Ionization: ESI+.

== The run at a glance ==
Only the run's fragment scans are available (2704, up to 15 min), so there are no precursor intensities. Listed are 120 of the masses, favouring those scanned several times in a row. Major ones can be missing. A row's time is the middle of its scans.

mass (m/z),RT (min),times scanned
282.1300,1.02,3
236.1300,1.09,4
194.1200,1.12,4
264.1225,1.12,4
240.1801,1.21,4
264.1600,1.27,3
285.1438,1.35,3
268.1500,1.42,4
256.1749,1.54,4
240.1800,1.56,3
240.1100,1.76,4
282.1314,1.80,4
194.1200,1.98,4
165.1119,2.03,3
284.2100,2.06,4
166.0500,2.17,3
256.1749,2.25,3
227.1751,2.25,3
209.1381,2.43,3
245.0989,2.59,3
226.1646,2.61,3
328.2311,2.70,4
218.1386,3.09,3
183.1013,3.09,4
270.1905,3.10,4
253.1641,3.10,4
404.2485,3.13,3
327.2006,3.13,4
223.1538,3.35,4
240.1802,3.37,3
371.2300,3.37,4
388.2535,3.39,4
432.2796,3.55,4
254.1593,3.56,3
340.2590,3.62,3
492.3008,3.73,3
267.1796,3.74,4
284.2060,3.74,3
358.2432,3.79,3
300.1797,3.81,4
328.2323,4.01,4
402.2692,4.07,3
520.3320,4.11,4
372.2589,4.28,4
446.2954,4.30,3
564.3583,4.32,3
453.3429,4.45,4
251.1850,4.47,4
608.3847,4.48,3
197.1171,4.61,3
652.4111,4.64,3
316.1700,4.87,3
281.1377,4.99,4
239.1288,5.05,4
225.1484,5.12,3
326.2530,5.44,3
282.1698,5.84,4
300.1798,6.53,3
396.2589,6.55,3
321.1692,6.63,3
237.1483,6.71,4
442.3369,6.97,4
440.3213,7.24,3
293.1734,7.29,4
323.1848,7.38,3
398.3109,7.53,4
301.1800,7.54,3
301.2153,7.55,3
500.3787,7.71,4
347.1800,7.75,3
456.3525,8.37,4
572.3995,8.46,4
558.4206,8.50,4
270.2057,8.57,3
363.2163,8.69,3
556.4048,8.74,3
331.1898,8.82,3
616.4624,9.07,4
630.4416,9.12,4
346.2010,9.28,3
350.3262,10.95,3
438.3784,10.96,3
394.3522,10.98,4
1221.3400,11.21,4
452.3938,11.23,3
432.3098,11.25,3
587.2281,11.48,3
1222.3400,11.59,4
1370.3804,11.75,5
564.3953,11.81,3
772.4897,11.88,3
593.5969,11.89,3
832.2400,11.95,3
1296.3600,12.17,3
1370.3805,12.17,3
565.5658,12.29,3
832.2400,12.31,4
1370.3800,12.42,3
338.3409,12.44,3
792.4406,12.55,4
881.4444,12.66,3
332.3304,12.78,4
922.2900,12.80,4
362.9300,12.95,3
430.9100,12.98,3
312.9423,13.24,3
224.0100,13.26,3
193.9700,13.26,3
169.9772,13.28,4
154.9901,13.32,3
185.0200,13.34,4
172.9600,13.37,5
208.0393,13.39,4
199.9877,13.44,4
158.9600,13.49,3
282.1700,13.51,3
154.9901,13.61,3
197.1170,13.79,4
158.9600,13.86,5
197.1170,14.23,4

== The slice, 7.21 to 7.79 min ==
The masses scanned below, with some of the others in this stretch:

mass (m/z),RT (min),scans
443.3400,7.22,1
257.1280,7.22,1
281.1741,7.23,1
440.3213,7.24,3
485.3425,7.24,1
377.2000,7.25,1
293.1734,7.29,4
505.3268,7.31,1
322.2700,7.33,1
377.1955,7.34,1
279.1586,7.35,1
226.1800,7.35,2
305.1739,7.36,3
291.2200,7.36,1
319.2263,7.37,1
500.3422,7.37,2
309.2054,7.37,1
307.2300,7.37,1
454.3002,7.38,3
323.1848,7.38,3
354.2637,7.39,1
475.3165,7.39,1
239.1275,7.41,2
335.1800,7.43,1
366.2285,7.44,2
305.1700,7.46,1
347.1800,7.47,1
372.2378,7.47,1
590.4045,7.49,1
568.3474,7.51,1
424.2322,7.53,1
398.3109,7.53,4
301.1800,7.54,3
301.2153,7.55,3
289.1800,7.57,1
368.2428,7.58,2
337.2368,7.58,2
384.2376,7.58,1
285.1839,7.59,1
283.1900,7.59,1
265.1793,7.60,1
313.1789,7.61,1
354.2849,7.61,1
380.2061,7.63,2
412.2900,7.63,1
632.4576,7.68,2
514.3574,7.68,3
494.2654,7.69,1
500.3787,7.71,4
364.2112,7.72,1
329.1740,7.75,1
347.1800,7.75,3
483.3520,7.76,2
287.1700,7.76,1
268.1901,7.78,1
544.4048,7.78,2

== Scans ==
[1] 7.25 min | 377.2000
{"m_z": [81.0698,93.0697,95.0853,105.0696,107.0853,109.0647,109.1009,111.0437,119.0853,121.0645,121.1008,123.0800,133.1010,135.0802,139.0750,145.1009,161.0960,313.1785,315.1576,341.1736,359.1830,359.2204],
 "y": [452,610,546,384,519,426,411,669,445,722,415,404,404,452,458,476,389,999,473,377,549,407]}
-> By mass alone: 135.0802 C9H11O+, 123.0800 C8H11O+, 121.0645 C8H9O+, 119.0853 C9H11+, 111.0437 C6H7O2+, 109.1009 C8H13+, 109.0647 C7H9O+, 107.0853 C8H11+, 105.0696 C8H9+, 95.0853 C7H11+, 93.0697 C7H9+, 81.0698 C6H9+. Candidate ion formulas, none certain: C19H29N4O2S+, score 0.25.

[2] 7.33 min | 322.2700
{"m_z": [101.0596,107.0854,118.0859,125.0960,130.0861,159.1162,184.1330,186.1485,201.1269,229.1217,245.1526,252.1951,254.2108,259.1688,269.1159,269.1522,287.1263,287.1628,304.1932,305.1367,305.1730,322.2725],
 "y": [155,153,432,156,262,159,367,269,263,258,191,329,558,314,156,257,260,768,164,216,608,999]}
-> By mass alone: 130.0861 C6H12NO2+, 118.0859 C5H12NO2+, 107.0854 C8H11+, 101.0596 C5H9O2+.

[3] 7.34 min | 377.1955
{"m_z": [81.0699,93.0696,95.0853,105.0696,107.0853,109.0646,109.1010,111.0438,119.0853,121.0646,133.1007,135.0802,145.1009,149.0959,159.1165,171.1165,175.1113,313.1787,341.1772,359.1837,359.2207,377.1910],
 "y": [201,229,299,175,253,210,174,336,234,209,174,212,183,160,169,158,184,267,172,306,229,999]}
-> Ion C21H29O6+, likely [M+H]+ of C21H28O6; structure open.
Peak formulas, by exact mass: 377.1910: C21H29O6+ (precursor) | 359.1837: C21H27O5+ | 313.1787: C20H25O3+ | 175.1113: C12H15O+ | 171.1165: C13H15+ | 149.0959: C10H13O+ | 135.0802: C9H11O+ | 121.0646: C8H9O+ | 119.0853: C9H11+ | 111.0438: C6H7O2+ | 109.1010: C8H13+ | 109.0646: C7H9O+ | 107.0853: C8H11+ | 105.0696: C8H9+ | 95.0853: C7H11+ | 93.0696: C7H9+ | 81.0699: C6H9+

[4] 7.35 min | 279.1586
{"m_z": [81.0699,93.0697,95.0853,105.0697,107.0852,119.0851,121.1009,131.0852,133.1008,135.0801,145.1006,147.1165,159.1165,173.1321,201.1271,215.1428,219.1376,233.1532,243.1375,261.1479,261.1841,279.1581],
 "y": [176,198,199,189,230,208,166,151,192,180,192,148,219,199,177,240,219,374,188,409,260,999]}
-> Ion C16H23O4+, likely [M+H]+ of C16H22O4; structure open.
Peak formulas, by exact mass: 279.1581: C16H23O4+ (precursor) | 261.1479: C16H21O3+ | 243.1375: C16H19O2+ | 233.1532: C15H21O2+ | 219.1376: C14H19O2+ | 215.1428: C15H19O+ | 201.1271: C14H17O+ | 173.1321: C13H17+ | 147.1165: C11H15+ | 135.0801: C9H11O+ | 131.0852: C10H11+ | 119.0851: C9H11+ | 107.0852: C8H11+ | 105.0697: C8H9+ | 95.0853: C7H11+ | 93.0697: C7H9+ | 81.0699: C6H9+

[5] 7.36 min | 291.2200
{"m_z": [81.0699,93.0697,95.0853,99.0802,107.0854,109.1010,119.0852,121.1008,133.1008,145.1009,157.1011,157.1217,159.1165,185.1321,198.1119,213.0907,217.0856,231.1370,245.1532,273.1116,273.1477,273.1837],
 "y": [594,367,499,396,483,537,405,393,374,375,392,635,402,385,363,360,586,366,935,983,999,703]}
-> By mass alone: 99.0802 C6H11O+, 81.0699 C6H9+.

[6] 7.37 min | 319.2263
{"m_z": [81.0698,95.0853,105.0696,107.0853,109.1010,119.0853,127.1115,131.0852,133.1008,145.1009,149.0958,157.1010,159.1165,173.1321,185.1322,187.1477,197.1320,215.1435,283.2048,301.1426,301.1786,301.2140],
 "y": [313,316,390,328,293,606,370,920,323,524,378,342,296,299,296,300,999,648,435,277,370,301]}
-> The ion is C20H31O3+.
Peak formulas, by exact mass: 283.2048: C20H27O+ | 215.1435: C15H19O+ | 187.1477: C14H19+ | 185.1322: C14H17+ | 173.1321: C13H17+ | 157.1010: C12H13+ | 149.0958: C10H13O+ | 131.0852: C10H11+ | 127.1115: C8H15O+ | 119.0853: C9H11+ | 109.1010: C8H13+ | 107.0853: C8H11+ | 105.0696: C8H9+ | 95.0853: C7H11+ | 81.0698: C6H9+

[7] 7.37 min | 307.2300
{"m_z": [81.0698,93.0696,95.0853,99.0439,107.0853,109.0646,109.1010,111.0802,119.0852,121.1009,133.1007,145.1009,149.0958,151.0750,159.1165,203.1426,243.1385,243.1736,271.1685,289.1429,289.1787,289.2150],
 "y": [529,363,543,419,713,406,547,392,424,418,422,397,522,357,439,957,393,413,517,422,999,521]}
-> By mass alone: 107.0853 C8H11+, 99.0439 C5H7O2+, 95.0853 C7H11+, 93.0696 C7H9+, 81.0698 C6H9+.

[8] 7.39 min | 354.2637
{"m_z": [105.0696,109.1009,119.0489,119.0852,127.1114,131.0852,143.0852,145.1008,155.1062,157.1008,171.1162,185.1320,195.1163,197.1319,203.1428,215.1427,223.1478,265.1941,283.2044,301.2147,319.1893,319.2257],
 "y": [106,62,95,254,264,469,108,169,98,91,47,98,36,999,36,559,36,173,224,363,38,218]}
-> Tentative composition C20H36NO4+.
Peak formulas, by exact mass: 319.2257: C20H31O3+ | 301.2147: C20H29O2+ | 283.2044: C20H27O+ | 265.1941: C20H25+ | 185.1320: C14H17+ | 171.1162: C13H15+ | 157.1008: C12H13+ | 155.1062: C9H15O2+ | 143.0852: C11H11+ | 131.0852: C10H11+ | 127.1114: C8H15O+ | 119.0852: C9H11+ | 119.0489: C8H7O+ | 109.1009: C8H13+ | 105.0696: C8H9+

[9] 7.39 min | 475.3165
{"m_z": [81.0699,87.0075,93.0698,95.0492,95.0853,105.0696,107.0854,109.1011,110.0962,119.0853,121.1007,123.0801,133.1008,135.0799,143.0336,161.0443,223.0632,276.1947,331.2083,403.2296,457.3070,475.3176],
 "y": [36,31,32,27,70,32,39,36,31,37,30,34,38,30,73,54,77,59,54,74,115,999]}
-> The ion is C27H43N2O5+. A better scan would help confirm this.
Peak formulas, by exact mass: 475.3176: C27H43N2O5+ (precursor) | 276.1947: C17H26NO2+ | 223.0632: C14H9NO2+• | 161.0443: C6H9O5+ | 143.0336: C6H7O4+ | 135.0799: C9H11O+ | 123.0801: C8H11O+ | 119.0853: C9H11+ | 110.0962: C7H12N+ | 109.1011: C8H13+ | 107.0854: C8H11+ | 105.0696: C8H9+ | 95.0853: C7H11+ | 95.0492: C6H7O+ | 93.0698: C7H9+ | 87.0075: C3H3O3+ | 81.0699: C6H9+

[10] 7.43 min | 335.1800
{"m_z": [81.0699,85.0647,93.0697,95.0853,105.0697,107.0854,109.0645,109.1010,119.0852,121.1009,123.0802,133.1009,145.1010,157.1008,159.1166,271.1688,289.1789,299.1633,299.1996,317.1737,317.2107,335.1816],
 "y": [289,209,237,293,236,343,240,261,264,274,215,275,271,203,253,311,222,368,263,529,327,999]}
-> Probably not a sample metabolite as such: calcium adduct ion, CaC14H33NO3S+.

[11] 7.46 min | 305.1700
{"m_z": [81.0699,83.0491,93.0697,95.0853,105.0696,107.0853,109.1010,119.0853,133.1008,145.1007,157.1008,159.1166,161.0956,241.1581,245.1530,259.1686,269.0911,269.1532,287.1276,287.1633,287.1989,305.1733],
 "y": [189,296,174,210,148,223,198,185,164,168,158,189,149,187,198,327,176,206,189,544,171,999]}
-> By mass alone: 109.1010 C8H13+, 107.0853 C8H11+, 105.0696 C8H9+, 95.0853 C7H11+, 93.0697 C7H9+, 83.0491 C5H7O+, 81.0699 C6H9+.

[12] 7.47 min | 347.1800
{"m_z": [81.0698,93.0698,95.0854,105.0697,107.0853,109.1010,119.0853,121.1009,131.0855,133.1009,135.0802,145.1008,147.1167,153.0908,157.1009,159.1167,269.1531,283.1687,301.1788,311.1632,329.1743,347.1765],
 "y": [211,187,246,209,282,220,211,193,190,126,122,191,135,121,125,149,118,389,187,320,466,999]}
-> By mass alone: 157.1009 C12H13+, 153.0908 C9H13O2+, 147.1167 C11H15+, 135.0802 C9H11O+, 131.0855 C10H11+, 119.0853 C9H11+, 109.1010 C8H13+, 107.0853 C8H11+, 105.0697 C8H9+, 95.0854 C7H11+, 93.0698 C7H9+, 81.0698 C6H9+.

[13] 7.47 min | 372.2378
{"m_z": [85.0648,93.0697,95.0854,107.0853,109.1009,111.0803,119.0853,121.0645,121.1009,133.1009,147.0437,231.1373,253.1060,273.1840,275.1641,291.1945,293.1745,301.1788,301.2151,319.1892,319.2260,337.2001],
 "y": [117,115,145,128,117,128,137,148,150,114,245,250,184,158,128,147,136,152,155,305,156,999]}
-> Tentative composition C19H34NO6+. This ion alone may not settle the call.
Peak formulas, by exact mass: 337.2001: C19H29O5+ | 319.1892: C19H27O4+ | 301.1788: C19H25O3+ | 293.1745: C17H25O4+ | 291.1945: C18H27O3+ | 275.1641: C17H23O3+ | 273.1840: C18H25O2+ | 147.0437: C9H7O2+ | 121.0645: C8H9O+ | 119.0853: C9H11+ | 111.0803: C7H11O+ | 109.1009: C8H13+ | 107.0853: C8H11+ | 95.0854: C7H11+ | 93.0697: C7H9+ | 85.0648: C5H9O+

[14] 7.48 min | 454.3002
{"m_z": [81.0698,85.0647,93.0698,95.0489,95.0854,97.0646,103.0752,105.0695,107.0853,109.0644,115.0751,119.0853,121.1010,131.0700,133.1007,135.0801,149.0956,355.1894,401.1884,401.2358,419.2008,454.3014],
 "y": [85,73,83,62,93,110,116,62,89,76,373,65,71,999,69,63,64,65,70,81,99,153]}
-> Candidate ion formulas, none certain: C21H44NO9+, score 0.65. If right, neutral C21H40O9, [M+NH4]+. If C21H44NO9+: fragments: 149.0956 C10H13O+, 135.0801 C9H11O+, 131.0700 C6H11O3+, 119.0853 C9H11+, 115.0751 C6H11O2+, 109.0644 C7H9O+, 107.0853 C8H11+, 105.0695 C8H9+, 103.0752 C5H11O2+, 97.0646 C6H9O+, 95.0854 C7H11+, 95.0489 C6H7O+, 93.0698 C7H9+, 85.0647 C5H9O+, 81.0698 C6H9+.

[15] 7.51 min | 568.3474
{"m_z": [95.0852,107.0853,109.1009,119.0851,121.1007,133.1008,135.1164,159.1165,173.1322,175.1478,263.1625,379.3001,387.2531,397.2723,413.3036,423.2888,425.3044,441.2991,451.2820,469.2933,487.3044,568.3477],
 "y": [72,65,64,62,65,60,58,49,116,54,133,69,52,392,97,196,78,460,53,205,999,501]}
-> By mass alone: 173.1322 C13H17+, 135.1164 C10H15+, 119.0851 C9H11+, 109.1009 C8H13+, 107.0853 C8H11+, 95.0852 C7H11+.

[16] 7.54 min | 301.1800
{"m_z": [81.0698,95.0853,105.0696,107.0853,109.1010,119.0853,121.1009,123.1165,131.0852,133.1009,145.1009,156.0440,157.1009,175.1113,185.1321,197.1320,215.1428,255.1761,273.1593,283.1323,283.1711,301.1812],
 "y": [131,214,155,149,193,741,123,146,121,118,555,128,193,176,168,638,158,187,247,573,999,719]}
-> By mass alone: 157.1009 C12H13+, 131.0852 C10H11+, 123.1165 C9H15+, 119.0853 C9H11+, 109.1010 C8H13+, 107.0853 C8H11+, 105.0696 C8H9+, 95.0853 C7H11+, 81.0698 C6H9+.

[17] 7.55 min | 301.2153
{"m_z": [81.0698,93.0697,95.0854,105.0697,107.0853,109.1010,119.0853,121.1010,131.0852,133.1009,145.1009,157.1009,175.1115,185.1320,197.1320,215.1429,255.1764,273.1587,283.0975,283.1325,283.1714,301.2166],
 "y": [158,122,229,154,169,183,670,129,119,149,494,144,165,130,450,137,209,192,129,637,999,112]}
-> Tentative composition C20H29O2+.
Peak formulas, by exact mass: 301.2166: C20H29O2+ (precursor) | 215.1429: C15H19O+ | 197.1320: C15H17+ | 185.1320: C14H17+ | 175.1115: C12H15O+ | 157.1009: C12H13+ | 131.0852: C10H11+ | 119.0853: C9H11+ | 109.1010: C8H13+ | 107.0853: C8H11+ | 105.0697: C8H9+ | 95.0854: C7H11+ | 93.0697: C7H9+ | 81.0698: C6H9+

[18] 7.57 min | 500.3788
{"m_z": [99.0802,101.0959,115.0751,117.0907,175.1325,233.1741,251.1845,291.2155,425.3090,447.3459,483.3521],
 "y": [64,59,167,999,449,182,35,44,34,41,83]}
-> [M+NH4]+ of C24H50O9, probably PPG (8), CC(O)COC(C)COC(C)COC(C)COC(C)COC(C)COC(C)COC(C)CO.
Ranked candidates for C24H50O9 [M+NH4]+: PPG (8), CC(O)COC(C)COC(C)COC(C)COC(C)COC(C)COC(C)COC(C)CO 0.76 | OCCCOCCCOCCCOCCCOCCCOCCCOCCCOCCCO 0.05 | CC(O)COC(C)COC(C)COC(C)COCC(C)OCC(C)OCC(C)OCC(C)O 0.04 | not listed 0.15
Peak formulas, by exact mass: 483.3521: C24H51O9+ | 233.1741: C12H25O4+ | 175.1325: C9H19O3+ | 117.0907: C6H13O2+ | 115.0751: C6H11O2+ | 101.0959: C6H13O+ | 99.0802: C6H11O+

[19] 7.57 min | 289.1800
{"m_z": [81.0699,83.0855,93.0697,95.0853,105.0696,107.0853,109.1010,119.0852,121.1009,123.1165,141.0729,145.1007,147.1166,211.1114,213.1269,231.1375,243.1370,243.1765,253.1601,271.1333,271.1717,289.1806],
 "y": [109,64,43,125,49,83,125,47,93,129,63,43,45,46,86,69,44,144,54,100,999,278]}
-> The ion is C18H25O3+.

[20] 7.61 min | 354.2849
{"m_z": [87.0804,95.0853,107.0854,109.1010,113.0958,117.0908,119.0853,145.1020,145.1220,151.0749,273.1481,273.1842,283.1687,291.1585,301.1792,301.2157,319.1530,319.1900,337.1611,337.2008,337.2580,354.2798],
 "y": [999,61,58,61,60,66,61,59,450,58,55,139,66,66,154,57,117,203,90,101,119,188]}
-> Ion C17H40NO6+, likely [M+NH4]+ of C17H36O6; structure open.
Ranked candidates for C17H36O6 [M+NH4]+: CCOCC(C)OCC(C)OCC(C)OCC(C)OCC(C)O 0.22 | CCOC(C)COC(C)COC(C)COC(C)COC(C)CO 0.04 | not listed 0.74
Peak formulas, by exact mass: 337.2580: C17H37O6+ | 151.0749: C9H11O2+ | 145.1220: C8H17O2+ | 119.0853: C9H11+ | 117.0908: C6H13O2+ | 113.0958: C7H13O+ | 109.1010: C8H13+ | 107.0854: C8H11+ | 95.0853: C7H11+ | 87.0804: C5H11O+

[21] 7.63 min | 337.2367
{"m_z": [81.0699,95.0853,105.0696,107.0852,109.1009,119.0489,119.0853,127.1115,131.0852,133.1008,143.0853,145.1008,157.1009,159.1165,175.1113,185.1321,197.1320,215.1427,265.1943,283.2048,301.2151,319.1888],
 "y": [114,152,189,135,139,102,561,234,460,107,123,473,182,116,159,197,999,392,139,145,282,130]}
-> Ion C20H33O4+, likely [M+H]+ of C20H32O4; structure open.
Peak formulas, by exact mass: 301.2151: C20H29O2+ | 283.2048: C20H27O+ | 265.1943: C20H25+ | 185.1321: C14H17+ | 175.1113: C12H15O+ | 157.1009: C12H13+ | 143.0853: C11H11+ | 131.0852: C10H11+ | 127.1115: C8H15O+ | 119.0853: C9H11+ | 119.0489: C8H7O+ | 109.1009: C8H13+ | 107.0852: C8H11+ | 105.0696: C8H9+ | 95.0853: C7H11+ | 81.0699: C6H9+

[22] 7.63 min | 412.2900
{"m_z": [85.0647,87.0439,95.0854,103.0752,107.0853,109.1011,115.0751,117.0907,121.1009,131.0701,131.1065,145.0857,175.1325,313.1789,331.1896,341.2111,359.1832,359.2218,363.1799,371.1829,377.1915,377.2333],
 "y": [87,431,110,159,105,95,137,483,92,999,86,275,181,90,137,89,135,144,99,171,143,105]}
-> Ion C19H42NO8+, likely [M+NH4]+ of C19H38O8; structure open.
Peak formulas, by exact mass: 175.1325: C9H19O3+ | 131.1065: C7H15O2+ | 131.0701: C6H11O3+ | 117.0907: C6H13O2+ | 115.0751: C6H11O2+ | 109.1011: C8H13+ | 107.0853: C8H11+ | 103.0752: C5H11O2+ | 95.0854: C7H11+ | 87.0439: C4H7O2+ | 85.0647: C5H9O+

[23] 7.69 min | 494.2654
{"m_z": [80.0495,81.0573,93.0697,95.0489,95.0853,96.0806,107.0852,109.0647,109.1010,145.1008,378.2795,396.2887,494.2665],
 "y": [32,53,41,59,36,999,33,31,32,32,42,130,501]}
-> Losses from the precursor: H3PO4 to 396.2887. Candidate ion formulas, none certain: C26H41NO6P+, score 0.88. If right, neutral C26H40NO6P, [M+H]+. If C26H41NO6P+: assigned product ions: 396.2887 C26H38NO2+, 96.0806 C6H10N+, 95.0489 C6H7O+, 93.0697 C7H9+.

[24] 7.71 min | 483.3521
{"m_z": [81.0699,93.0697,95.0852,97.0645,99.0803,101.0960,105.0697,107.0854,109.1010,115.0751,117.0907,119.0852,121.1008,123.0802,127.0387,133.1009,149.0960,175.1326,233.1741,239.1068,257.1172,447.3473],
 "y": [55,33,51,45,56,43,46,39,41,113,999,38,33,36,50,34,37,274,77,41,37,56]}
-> Comes out with scan 18, and together they fit one molecule, C24H50O9, as [M+NH4]+ there and [M+H]+ here. [M+H]+ of C24H50O9; probably PPG (8), CC(O)COC(C)COC(C)COC(C)COC(C)COC(C)COC(C)COC(C)CO or a near isomer.
Ranked candidates for C24H50O9 [M+H]+: PPG (8), CC(O)COC(C)COC(C)COC(C)COC(C)COC(C)COC(C)COC(C)CO 0.32 | CC(O)COC(C)COC(C)COC(C)COCC(C)OCC(C)OCC(C)OCC(C)O 0.06 | not listed 0.62
Peak formulas, by exact mass: 233.1741: C12H25O4+ | 175.1326: C9H19O3+ | 127.0387: C6H7O3+ | 117.0907: C6H13O2+ | 115.0751: C6H11O2+ | 109.1010: C8H13+ | 105.0697: C8H9+ | 101.0960: C6H13O+ | 99.0803: C6H11O+ | 97.0645: C6H9O+ | 95.0852: C7H11+ | 81.0699: C6H9+

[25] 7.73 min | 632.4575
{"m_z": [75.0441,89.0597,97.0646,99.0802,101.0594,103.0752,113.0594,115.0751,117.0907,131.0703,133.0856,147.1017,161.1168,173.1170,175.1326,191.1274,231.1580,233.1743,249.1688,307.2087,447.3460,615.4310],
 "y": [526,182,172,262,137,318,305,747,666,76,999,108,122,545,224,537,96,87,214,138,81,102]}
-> Tentatively CC(O)COC(C)COC(C)COC(COCC(C)OCC(C)OC(C)CO)COCC(C)OCC(C)OC(C)CO or a related isomer (C30H62O12, [M+NH4]+).
Peak formulas, by exact mass: 615.4310: C30H63O12+ | 249.1688: C12H25O5+ | 233.1743: C12H25O4+ | 231.1580: C12H23O4+ | 191.1274: C9H19O4+ | 175.1326: C9H19O3+ | 173.1170: C9H17O3+ | 161.1168: C8H17O3+ | 147.1017: C7H15O3+ | 131.0703: C6H11O3+ | 117.0907: C6H13O2+ | 115.0751: C6H11O2+ | 113.0594: C6H9O2+ | 103.0752: C5H11O2+ | 101.0594: C5H9O2+ | 99.0802: C6H11O+ | 97.0646: C6H9O+ | 89.0597: C4H9O2+ | 75.0441: C3H7O2+

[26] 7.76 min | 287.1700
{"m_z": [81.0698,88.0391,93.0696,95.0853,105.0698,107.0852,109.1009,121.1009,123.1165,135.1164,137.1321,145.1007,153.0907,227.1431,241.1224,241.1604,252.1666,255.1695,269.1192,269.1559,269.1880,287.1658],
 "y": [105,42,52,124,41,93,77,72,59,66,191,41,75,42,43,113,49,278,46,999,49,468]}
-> By mass alone: 81.0698 C6H9+.

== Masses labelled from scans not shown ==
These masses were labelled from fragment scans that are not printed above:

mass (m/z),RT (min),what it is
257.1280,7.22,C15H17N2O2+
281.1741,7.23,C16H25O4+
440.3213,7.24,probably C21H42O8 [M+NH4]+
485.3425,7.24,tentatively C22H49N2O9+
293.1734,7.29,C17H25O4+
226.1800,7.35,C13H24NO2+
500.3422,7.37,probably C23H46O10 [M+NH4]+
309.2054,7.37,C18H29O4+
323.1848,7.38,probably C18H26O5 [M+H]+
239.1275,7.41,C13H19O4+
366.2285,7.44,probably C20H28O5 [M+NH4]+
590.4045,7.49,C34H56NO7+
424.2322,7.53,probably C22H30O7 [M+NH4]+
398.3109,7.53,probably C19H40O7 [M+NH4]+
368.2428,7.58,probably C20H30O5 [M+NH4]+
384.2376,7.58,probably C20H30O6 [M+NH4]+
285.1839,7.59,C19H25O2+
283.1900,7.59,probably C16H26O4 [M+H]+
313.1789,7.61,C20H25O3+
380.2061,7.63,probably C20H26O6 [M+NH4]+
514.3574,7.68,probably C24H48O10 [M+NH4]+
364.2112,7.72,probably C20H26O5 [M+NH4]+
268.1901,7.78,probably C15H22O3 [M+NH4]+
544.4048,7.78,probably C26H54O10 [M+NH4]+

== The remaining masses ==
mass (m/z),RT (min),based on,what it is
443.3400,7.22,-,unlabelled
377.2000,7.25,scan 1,unlabelled
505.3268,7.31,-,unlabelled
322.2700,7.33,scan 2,unlabelled
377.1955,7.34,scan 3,probably C21H28O6 [M+H]+
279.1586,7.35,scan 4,probably C16H22O4 [M+H]+
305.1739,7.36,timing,probably [M+H-H2O]+ of the molecule that gives 323.1848 (C18H26O5)
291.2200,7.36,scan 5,unlabelled
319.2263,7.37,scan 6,C20H31O3+
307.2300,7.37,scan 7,unlabelled
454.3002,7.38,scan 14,unlabelled
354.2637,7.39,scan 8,tentatively C20H36NO4+
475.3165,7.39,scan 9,probably C27H43N2O5+
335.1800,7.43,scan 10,probably a calcium adduct ion
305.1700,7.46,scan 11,unlabelled
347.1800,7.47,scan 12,unlabelled
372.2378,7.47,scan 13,tentatively C19H34NO6+
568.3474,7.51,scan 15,unlabelled
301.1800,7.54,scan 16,unlabelled
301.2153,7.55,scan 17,tentatively C20H29O2+
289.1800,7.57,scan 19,probably C18H25O3+
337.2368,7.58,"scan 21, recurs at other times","probably C20H32O4 [M+H]+ (perhaps background, or a peak's tail)"
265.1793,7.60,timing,probably [M+H-H2O]+ of the molecule that gives 283.1900 (C16H26O4)
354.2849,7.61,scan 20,probably C17H36O6 [M+NH4]+
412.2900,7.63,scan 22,probably C19H38O8 [M+NH4]+
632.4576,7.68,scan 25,"tentatively CC(O)COC(C)COC(C)COC(COCC(C)OCC(C)OC(C)CO)COCC(C)OCC(C)OC(C)CO or an isomer, C30H62O12 [M+NH4]+, usually a lab contaminant"
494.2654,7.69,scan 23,unlabelled
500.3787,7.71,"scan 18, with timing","probably [M+NH4]+ of the molecule that gives 483.3520 (likely PPG (8) or an isomer), usually a lab contaminant"
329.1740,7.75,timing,probably [M+H-H2O]+ of the molecule that gives 364.2112 (C20H26O5)
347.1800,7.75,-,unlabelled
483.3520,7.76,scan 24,"likely PPG (8) or an isomer, C24H50O9 [M+H]+, usually a lab contaminant"
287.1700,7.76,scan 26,unlabelled

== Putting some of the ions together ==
- At 7.38 min, 2 masses probably come from one molecule, C18H26O5: 323.1848 [M+H]+ and 305.1739 [M+H-H2O]+.
- At 7.59 min, 2 masses probably come from one molecule, C16H26O4: 283.1900 [M+H]+ and 265.1793 [M+H-H2O]+.
- At 7.72 min, 2 masses probably come from one molecule, C20H26O5: 364.2112 [M+NH4]+ and 329.1740 [M+H-H2O]+.
- At 7.76 min, 2 masses probably come from one molecule, likely PPG (8) or an isomer (C24H50O9), usually a lab contaminant: 483.3520 [M+H]+ and 500.3787 [M+NH4]+.